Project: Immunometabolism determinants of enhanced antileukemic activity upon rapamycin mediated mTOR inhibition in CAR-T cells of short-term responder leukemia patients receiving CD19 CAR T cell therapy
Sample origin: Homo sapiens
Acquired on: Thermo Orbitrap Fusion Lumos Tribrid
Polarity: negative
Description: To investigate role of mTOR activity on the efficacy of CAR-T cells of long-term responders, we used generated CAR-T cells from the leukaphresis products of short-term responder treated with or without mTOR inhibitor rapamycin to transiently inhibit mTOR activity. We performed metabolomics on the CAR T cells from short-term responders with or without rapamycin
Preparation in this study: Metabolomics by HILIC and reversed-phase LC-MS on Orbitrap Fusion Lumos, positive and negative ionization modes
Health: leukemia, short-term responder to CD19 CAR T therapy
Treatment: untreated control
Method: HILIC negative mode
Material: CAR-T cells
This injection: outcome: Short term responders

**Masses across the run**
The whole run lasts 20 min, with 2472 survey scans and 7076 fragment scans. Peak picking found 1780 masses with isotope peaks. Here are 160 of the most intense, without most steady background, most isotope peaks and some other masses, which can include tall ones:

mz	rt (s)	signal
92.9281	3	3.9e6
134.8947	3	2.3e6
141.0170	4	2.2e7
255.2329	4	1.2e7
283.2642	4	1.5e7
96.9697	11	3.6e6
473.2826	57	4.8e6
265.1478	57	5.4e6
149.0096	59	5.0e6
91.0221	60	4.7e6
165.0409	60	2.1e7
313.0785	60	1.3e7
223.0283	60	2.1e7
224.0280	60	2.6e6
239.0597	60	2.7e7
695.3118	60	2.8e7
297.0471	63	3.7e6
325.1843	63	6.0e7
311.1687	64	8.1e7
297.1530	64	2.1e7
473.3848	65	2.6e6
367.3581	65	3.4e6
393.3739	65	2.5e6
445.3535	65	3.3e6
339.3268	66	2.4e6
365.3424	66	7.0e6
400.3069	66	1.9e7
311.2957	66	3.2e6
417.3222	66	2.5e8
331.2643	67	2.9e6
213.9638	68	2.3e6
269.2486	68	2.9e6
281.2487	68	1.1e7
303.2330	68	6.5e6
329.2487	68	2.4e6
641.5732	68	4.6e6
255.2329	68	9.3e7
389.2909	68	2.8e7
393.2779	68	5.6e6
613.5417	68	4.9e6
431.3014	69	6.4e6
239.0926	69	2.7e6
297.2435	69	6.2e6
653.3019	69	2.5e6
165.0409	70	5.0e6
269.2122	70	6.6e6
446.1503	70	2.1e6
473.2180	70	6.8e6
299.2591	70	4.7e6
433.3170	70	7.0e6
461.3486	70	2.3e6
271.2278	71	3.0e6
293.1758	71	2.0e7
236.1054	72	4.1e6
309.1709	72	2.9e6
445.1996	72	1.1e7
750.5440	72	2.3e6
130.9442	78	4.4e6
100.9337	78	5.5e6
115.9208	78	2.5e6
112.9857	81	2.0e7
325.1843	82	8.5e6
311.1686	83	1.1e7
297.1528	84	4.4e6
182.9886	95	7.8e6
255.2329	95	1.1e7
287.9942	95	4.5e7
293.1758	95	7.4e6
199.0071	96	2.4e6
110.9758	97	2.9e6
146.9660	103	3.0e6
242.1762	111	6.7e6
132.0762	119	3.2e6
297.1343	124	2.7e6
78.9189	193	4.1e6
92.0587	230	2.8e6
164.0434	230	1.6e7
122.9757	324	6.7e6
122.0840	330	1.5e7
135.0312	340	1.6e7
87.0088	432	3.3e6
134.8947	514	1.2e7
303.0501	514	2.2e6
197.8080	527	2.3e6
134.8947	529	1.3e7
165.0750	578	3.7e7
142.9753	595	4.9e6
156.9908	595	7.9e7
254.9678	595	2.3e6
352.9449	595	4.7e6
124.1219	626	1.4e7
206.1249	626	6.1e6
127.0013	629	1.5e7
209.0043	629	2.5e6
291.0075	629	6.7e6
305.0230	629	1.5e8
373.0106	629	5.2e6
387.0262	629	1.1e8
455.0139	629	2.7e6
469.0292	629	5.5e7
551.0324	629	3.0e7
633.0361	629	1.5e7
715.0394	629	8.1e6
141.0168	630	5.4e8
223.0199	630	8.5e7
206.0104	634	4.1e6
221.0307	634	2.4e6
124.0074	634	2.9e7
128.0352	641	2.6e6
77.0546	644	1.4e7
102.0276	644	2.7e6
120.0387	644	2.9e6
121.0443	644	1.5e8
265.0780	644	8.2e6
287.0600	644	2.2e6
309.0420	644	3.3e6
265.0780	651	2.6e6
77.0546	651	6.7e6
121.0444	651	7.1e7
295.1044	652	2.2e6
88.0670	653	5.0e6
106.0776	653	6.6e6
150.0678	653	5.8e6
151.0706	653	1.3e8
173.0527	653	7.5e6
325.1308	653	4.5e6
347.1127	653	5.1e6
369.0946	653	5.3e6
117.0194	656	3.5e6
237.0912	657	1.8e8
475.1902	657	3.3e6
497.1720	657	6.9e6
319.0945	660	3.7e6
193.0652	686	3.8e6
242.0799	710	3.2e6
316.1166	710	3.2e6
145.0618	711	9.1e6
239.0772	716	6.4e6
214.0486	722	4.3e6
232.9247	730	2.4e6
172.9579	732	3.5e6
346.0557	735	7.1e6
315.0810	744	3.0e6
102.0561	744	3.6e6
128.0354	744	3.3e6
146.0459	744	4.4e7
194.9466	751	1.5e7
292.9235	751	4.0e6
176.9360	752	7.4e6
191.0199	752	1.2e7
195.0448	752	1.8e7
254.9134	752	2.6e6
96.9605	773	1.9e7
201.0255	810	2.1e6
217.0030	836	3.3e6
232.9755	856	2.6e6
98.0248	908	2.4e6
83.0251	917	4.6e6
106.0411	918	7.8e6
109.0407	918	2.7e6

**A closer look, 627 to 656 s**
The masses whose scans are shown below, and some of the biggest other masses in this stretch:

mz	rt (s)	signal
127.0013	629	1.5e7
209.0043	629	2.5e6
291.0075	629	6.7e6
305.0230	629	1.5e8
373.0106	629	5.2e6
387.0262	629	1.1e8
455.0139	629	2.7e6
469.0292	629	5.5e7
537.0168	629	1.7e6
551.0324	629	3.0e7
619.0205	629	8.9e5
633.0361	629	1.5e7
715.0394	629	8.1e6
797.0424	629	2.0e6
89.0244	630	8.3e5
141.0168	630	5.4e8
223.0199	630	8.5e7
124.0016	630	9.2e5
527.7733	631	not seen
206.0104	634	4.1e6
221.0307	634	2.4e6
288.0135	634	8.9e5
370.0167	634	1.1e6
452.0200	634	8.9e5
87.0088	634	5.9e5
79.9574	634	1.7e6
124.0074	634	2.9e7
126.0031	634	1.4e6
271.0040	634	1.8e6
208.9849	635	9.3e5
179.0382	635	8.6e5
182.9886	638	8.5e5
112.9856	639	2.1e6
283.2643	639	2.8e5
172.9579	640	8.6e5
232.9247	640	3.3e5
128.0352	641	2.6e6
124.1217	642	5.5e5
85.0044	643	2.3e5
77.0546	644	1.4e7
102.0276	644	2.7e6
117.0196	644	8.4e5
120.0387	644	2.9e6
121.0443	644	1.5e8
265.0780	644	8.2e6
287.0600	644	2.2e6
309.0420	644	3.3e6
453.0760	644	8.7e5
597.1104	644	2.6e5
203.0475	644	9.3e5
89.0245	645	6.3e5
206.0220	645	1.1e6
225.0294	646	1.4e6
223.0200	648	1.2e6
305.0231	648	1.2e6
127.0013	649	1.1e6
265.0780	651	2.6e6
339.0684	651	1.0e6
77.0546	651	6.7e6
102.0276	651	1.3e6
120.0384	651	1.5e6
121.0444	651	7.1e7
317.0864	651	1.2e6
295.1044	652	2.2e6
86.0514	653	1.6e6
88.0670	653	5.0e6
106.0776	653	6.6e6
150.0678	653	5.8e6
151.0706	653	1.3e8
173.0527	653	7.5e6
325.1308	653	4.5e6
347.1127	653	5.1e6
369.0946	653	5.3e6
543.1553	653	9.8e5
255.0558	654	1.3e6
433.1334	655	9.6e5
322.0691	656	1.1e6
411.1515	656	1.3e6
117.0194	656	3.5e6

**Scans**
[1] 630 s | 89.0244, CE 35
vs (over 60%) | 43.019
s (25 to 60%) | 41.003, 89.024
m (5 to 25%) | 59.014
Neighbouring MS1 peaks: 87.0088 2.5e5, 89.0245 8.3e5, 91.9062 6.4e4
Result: Peaks explained: 43.019 C2H3O-, 41.003 C2HO-. Ion formula C3H5O3-; adduct and structure open. (p = 1.00)

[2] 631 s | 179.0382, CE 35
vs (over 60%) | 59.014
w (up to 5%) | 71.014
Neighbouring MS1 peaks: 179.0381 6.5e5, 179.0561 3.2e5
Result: Likely formula C6H12O4S ([M-H]-, ion C6H11O4S-). (p = 0.90)

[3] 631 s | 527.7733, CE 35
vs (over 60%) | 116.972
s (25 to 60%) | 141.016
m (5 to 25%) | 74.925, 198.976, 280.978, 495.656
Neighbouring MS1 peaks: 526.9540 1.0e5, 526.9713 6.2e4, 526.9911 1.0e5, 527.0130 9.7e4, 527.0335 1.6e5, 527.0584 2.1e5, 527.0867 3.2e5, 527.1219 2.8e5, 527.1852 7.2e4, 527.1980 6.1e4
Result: Likely inorganic or metal-containing ion. (p = 0.65)

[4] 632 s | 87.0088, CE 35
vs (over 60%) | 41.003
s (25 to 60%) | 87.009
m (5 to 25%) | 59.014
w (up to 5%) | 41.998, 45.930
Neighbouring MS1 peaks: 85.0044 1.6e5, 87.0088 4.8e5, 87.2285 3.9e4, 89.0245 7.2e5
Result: Ion formula C3H3O3-; adduct and structure open. (p = 1.00)

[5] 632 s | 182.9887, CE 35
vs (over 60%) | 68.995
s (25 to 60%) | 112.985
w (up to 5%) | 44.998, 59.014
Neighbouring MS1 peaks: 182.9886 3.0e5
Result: Peaks explained: 112.985 C2F3O2-, 68.995 CF3-. Ion formula C3HF6O2-; adduct and structure open. (p = 0.99) Likely class: Organooxygen compounds.

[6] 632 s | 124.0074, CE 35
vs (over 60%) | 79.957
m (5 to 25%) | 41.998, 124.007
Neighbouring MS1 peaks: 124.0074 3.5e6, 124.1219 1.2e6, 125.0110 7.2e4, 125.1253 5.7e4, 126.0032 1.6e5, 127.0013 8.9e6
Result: C2H7NO3S, seen as [M-H]-; assigned to Taurine, NCCS(=O)(=O)O. (p = 0.93). Likely class: Organic sulfonic acids and derivatives.
Possible structures for C2H7NO3S [M-H]- (probability):
  Taurine, NCCS(=O)(=O)O 93%
  other 7%

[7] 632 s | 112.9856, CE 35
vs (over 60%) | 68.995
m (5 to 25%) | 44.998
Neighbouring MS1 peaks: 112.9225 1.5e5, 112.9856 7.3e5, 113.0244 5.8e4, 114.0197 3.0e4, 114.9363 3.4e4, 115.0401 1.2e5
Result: Ion formula C2F3O2-; adduct and structure open. (p = 1.00) Likely class: Carboxylic acids and derivatives. Possibly formed in the source.

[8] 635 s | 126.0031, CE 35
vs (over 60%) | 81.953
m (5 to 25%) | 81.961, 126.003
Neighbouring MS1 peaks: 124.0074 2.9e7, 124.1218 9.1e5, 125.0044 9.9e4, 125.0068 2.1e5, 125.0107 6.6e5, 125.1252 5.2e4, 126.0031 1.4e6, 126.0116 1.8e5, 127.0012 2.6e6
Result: Likely inorganic or metal-containing ion. A better scan would help confirm this. (p = 0.78)

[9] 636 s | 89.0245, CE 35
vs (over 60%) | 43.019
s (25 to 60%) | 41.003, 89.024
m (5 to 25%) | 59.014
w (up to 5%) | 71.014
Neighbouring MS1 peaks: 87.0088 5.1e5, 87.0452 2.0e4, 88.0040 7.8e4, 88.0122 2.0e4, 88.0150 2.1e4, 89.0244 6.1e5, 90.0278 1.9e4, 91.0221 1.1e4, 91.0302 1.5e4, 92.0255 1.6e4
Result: Ion formula C3H5O3-; adduct and structure open. (p = 1.00)

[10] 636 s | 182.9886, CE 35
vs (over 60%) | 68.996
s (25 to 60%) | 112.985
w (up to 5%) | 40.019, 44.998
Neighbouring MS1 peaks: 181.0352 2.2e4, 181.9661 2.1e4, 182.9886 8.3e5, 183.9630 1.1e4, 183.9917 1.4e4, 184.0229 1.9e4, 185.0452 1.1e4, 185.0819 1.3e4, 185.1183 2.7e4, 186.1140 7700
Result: Ion formula C3HF6O2-; adduct and structure open. (p = 0.92)

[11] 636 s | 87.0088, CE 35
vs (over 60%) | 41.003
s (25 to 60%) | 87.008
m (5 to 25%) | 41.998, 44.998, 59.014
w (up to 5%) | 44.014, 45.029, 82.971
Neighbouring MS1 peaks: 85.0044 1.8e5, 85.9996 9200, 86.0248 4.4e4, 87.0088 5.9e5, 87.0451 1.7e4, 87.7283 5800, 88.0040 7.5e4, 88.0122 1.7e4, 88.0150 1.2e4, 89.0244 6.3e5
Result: Assigned product ions: 59.014 C2H3O2-, 44.998 CHO2-, 41.003 C2HO-. Ion formula C3H3O3-; adduct and structure open. (p = 1.00)

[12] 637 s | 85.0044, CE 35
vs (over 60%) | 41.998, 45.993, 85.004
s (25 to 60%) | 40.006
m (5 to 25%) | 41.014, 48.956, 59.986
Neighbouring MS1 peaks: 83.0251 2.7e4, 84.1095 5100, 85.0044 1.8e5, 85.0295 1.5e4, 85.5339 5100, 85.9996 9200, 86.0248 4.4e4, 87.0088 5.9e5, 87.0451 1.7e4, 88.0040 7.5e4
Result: Ion formula C2HN2O2-; adduct and structure open. (p = 0.92)

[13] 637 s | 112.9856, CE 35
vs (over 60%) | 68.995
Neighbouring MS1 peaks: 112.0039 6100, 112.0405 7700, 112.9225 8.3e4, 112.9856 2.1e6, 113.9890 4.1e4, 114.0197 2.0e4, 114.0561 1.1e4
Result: Ion formula C2F3O2-; adduct and structure open. (p = 1.00) Likely class: Carboxylic acids and derivatives. Possibly formed in the source.

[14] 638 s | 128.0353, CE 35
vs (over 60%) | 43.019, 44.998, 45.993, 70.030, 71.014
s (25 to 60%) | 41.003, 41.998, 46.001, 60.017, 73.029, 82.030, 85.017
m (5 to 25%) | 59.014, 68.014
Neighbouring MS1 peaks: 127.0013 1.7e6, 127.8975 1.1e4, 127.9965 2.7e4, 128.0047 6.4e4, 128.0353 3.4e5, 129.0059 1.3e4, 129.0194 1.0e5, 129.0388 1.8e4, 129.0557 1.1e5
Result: Ion formula C5H6NO3-; adduct and structure open. (p = 0.99)

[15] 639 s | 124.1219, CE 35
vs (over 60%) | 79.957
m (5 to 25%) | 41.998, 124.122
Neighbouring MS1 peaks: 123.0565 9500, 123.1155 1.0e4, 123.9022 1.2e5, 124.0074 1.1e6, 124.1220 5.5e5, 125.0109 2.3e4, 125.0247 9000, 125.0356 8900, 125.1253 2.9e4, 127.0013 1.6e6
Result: Likely inorganic or metal-containing ion. A better scan would help confirm this. (p = 0.78) The spectrum may be mixed.

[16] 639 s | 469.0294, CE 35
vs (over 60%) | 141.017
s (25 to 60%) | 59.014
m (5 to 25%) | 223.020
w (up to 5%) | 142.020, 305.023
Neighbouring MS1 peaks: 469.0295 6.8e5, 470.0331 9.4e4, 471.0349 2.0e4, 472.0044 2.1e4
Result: Probably not a sample metabolite as such: salt cluster ion, C12H18O12Na5-. (p = 0.92)

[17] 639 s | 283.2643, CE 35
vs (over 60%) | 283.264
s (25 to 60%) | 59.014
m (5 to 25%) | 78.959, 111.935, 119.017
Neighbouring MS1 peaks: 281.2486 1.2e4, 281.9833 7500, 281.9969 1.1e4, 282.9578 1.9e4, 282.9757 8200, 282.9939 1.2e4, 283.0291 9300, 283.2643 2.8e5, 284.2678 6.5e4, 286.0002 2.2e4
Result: Ion formula C18H35O2-; adduct and structure open.

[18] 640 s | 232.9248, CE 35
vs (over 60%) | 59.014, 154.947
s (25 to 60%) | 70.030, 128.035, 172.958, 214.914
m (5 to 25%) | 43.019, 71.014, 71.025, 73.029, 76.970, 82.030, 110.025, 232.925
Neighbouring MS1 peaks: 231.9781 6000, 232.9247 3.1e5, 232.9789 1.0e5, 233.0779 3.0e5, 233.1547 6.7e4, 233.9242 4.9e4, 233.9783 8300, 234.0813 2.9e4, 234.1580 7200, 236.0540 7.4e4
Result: Likely inorganic or metal-containing ion. A better scan would help confirm this. (p = 0.78) The spectrum may be mixed.

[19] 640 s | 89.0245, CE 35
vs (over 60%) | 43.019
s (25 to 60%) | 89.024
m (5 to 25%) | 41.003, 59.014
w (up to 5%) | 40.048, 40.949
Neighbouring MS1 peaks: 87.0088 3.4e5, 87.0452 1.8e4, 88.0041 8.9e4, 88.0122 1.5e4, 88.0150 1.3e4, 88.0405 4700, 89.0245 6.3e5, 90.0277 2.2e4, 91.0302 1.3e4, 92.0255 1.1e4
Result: Ion formula C3H5O3-; adduct and structure open. (p = 1.00)

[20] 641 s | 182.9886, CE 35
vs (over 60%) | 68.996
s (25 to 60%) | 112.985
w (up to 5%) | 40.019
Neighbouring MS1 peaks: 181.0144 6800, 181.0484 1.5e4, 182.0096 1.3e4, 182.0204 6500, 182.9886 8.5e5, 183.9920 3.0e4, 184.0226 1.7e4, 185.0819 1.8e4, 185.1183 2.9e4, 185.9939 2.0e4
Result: Ion formula C3HF6O2-; adduct and structure open. (p = 0.92)

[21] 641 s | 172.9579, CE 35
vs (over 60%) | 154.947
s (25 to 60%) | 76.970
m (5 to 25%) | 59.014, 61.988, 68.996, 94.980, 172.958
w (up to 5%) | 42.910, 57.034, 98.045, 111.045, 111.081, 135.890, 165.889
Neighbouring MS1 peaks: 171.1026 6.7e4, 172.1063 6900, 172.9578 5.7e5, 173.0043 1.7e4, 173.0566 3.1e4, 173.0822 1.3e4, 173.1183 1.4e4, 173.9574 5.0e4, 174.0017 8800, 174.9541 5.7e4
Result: Likely inorganic or metal-containing ion. (p = 0.80)

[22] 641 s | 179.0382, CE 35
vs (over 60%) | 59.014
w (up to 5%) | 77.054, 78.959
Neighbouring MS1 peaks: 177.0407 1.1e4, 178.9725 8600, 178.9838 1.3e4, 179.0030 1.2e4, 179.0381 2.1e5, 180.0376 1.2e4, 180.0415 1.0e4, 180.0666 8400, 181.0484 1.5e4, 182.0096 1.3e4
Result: Likely formula C6H12O4S ([M-H]-, ion C6H11O4S-). A better scan would help confirm this. (p = 0.84)

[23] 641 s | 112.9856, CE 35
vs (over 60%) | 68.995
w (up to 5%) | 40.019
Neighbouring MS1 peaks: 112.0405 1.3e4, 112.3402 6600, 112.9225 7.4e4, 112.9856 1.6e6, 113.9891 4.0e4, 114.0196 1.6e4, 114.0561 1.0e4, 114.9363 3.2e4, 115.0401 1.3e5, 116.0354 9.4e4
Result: Ion formula C2F3O2-; adduct and structure open. (p = 1.00) Likely class: Carboxylic acids and derivatives. Possibly formed in the source.

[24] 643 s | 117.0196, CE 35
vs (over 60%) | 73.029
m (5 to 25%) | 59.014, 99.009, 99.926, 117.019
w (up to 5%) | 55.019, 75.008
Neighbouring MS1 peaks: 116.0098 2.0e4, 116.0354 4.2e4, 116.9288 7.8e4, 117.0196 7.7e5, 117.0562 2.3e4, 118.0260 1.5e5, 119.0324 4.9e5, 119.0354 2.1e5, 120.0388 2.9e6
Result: Assigned product ions: 99.009 C4H3O3-, 73.029 C3H5O2-, 59.014 C2H3O2-. Ion formula C4H5O4-; adduct and structure open. (p = 1.00)

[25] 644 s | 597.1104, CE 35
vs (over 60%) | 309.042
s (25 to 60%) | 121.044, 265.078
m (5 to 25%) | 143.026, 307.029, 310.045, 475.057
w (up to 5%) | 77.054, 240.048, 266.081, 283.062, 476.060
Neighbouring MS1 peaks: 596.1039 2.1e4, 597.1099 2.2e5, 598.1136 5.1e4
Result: Candidate ion formulas, none certain: C33H20F3N2O4S-, score 0.29. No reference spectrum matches.

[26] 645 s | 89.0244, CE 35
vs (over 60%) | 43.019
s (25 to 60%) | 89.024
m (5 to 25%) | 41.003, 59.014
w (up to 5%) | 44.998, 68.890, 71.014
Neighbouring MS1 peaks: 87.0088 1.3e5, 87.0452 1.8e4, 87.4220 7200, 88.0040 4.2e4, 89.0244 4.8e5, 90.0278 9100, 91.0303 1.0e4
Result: Assigned product ions: 59.014 C2H3O2-, 43.019 C2H3O-, 41.003 C2HO-. Ion formula C3H5O3-; adduct and structure open. (p = 1.00)

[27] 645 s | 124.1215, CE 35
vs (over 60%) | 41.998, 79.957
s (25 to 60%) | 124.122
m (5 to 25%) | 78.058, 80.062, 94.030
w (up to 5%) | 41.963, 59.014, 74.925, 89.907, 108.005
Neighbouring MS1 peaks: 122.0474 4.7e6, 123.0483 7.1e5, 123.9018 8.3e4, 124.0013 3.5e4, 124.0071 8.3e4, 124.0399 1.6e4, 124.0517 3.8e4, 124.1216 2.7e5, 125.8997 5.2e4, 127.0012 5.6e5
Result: Likely inorganic or metal-containing ion. A better scan would help confirm this. (p = 0.75)

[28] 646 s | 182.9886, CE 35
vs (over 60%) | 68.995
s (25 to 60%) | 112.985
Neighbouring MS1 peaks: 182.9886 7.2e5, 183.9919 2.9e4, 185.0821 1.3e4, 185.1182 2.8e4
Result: Ion formula C3HF6O2-; adduct and structure open. A better scan would help confirm this. (p = 0.97)

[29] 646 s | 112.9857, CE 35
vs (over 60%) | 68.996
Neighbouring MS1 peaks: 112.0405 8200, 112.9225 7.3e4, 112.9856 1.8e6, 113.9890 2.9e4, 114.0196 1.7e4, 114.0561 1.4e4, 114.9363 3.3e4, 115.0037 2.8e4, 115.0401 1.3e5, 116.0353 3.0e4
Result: Neutral losses: CO2 to 68.996. [M-H]- of C2HF3O2; best candidate, uncertain: Trifluoroacetic acid, O=C(O)C(F)(F)F. (p = 0.60). Likely class: Carboxylic acids and derivatives.
Possible structures for C2HF3O2 [M-H]- (probability):
  Trifluoroacetic acid, O=C(O)C(F)(F)F 60%
  2,2-difluoro-2-hydroxyacetyl fluoride, O=C(F)C(O)(F)F 10%
  3,3,4-trifluorodioxetane, FC1OOC1(F)F 3%
  other 27%

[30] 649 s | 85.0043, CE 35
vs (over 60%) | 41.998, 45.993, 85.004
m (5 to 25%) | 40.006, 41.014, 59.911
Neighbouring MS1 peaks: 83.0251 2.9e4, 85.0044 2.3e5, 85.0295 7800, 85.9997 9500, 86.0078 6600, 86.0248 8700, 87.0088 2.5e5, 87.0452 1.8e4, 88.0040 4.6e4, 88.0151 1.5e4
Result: Ion formula C2HN2O2-; adduct and structure open. (p = 0.92)

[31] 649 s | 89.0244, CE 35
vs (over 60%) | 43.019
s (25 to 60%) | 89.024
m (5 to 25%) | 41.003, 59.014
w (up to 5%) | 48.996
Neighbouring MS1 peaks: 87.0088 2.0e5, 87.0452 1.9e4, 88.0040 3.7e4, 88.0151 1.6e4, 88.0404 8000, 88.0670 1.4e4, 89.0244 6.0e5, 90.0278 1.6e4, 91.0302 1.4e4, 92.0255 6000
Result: Ion formula C3H5O3-; adduct and structure open. (p = 1.00)

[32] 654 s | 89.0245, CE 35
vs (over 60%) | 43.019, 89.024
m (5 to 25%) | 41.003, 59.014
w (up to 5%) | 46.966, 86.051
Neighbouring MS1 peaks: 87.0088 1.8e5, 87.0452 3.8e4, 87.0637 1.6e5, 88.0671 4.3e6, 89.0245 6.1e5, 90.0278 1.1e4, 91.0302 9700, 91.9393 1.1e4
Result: Ion formula C3H5O3-; adduct and structure open. (p = 1.00)

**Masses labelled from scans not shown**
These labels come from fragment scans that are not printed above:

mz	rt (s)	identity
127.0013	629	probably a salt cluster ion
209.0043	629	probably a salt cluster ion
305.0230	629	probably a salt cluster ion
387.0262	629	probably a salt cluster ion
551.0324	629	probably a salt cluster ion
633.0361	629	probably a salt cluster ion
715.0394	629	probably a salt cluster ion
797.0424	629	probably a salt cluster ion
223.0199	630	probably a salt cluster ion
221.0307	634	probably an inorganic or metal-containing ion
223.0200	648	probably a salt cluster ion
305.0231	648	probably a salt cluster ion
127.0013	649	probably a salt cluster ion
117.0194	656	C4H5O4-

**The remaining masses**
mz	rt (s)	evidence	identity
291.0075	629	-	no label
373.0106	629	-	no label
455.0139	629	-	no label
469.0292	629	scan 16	probably a salt cluster ion
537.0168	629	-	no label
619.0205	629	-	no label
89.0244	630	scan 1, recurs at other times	C3H5O3- (perhaps background, or a peak's tail)
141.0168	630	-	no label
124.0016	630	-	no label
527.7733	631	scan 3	probably an inorganic or metal-containing ion (not in the survey scan, so doubtful)
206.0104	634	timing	probably [M-H+CH3COONa]- of the molecule that gives 124.0074 (Taurine)
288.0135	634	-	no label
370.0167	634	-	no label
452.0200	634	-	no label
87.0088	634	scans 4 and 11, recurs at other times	C3H3O3- (perhaps background, or a peak's tail)
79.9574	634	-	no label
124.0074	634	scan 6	Taurine, C2H7NO3S [M-H]-
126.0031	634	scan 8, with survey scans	probably an isotope peak of 124.0074
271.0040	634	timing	probably [2M+Na-2H]- of the molecule that gives 124.0074 (Taurine)
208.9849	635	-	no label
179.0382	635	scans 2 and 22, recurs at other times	probably C6H12O4S [M-H]- (perhaps background, or a peak's tail)
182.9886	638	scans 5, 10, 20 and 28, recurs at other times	C3HF6O2- (perhaps background, or a peak's tail)
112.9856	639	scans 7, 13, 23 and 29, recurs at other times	tentatively Trifluoroacetic acid, C2HF3O2 [M-H]-, usually a lab contaminant (perhaps background, or a peak's tail)
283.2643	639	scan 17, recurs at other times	probably C18H35O2- (perhaps background, or a peak's tail)
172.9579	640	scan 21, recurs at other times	probably an inorganic or metal-containing ion (perhaps background, or a peak's tail)
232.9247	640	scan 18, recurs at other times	probably an inorganic or metal-containing ion (perhaps background, or a peak's tail)
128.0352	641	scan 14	C5H6NO3-
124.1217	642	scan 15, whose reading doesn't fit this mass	no label
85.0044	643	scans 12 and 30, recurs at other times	C2HN2O2- (perhaps background, or a peak's tail)
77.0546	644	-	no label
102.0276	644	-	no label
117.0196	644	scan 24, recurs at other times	C4H5O4- (perhaps background, or a peak's tail)
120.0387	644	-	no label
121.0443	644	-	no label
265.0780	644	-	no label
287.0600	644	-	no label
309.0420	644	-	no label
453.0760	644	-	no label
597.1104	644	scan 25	no label
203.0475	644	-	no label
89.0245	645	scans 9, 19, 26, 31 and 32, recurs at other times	C3H5O3- (perhaps background, or a peak's tail)
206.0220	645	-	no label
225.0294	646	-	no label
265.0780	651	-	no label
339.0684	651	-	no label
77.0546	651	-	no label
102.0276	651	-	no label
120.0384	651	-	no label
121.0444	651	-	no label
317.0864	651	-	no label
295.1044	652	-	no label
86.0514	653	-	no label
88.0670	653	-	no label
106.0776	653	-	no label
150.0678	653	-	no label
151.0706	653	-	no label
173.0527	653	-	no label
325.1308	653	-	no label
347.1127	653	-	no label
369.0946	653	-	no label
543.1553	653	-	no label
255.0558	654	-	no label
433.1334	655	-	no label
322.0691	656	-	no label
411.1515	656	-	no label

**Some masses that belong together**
- At 634 s, 3 masses probably come from one molecule, Taurine (C2H7NO3S): 124.0074 [M-H]-, 206.0104 [M-H+CH3COONa]- and 271.0040 [2M+Na-2H]-.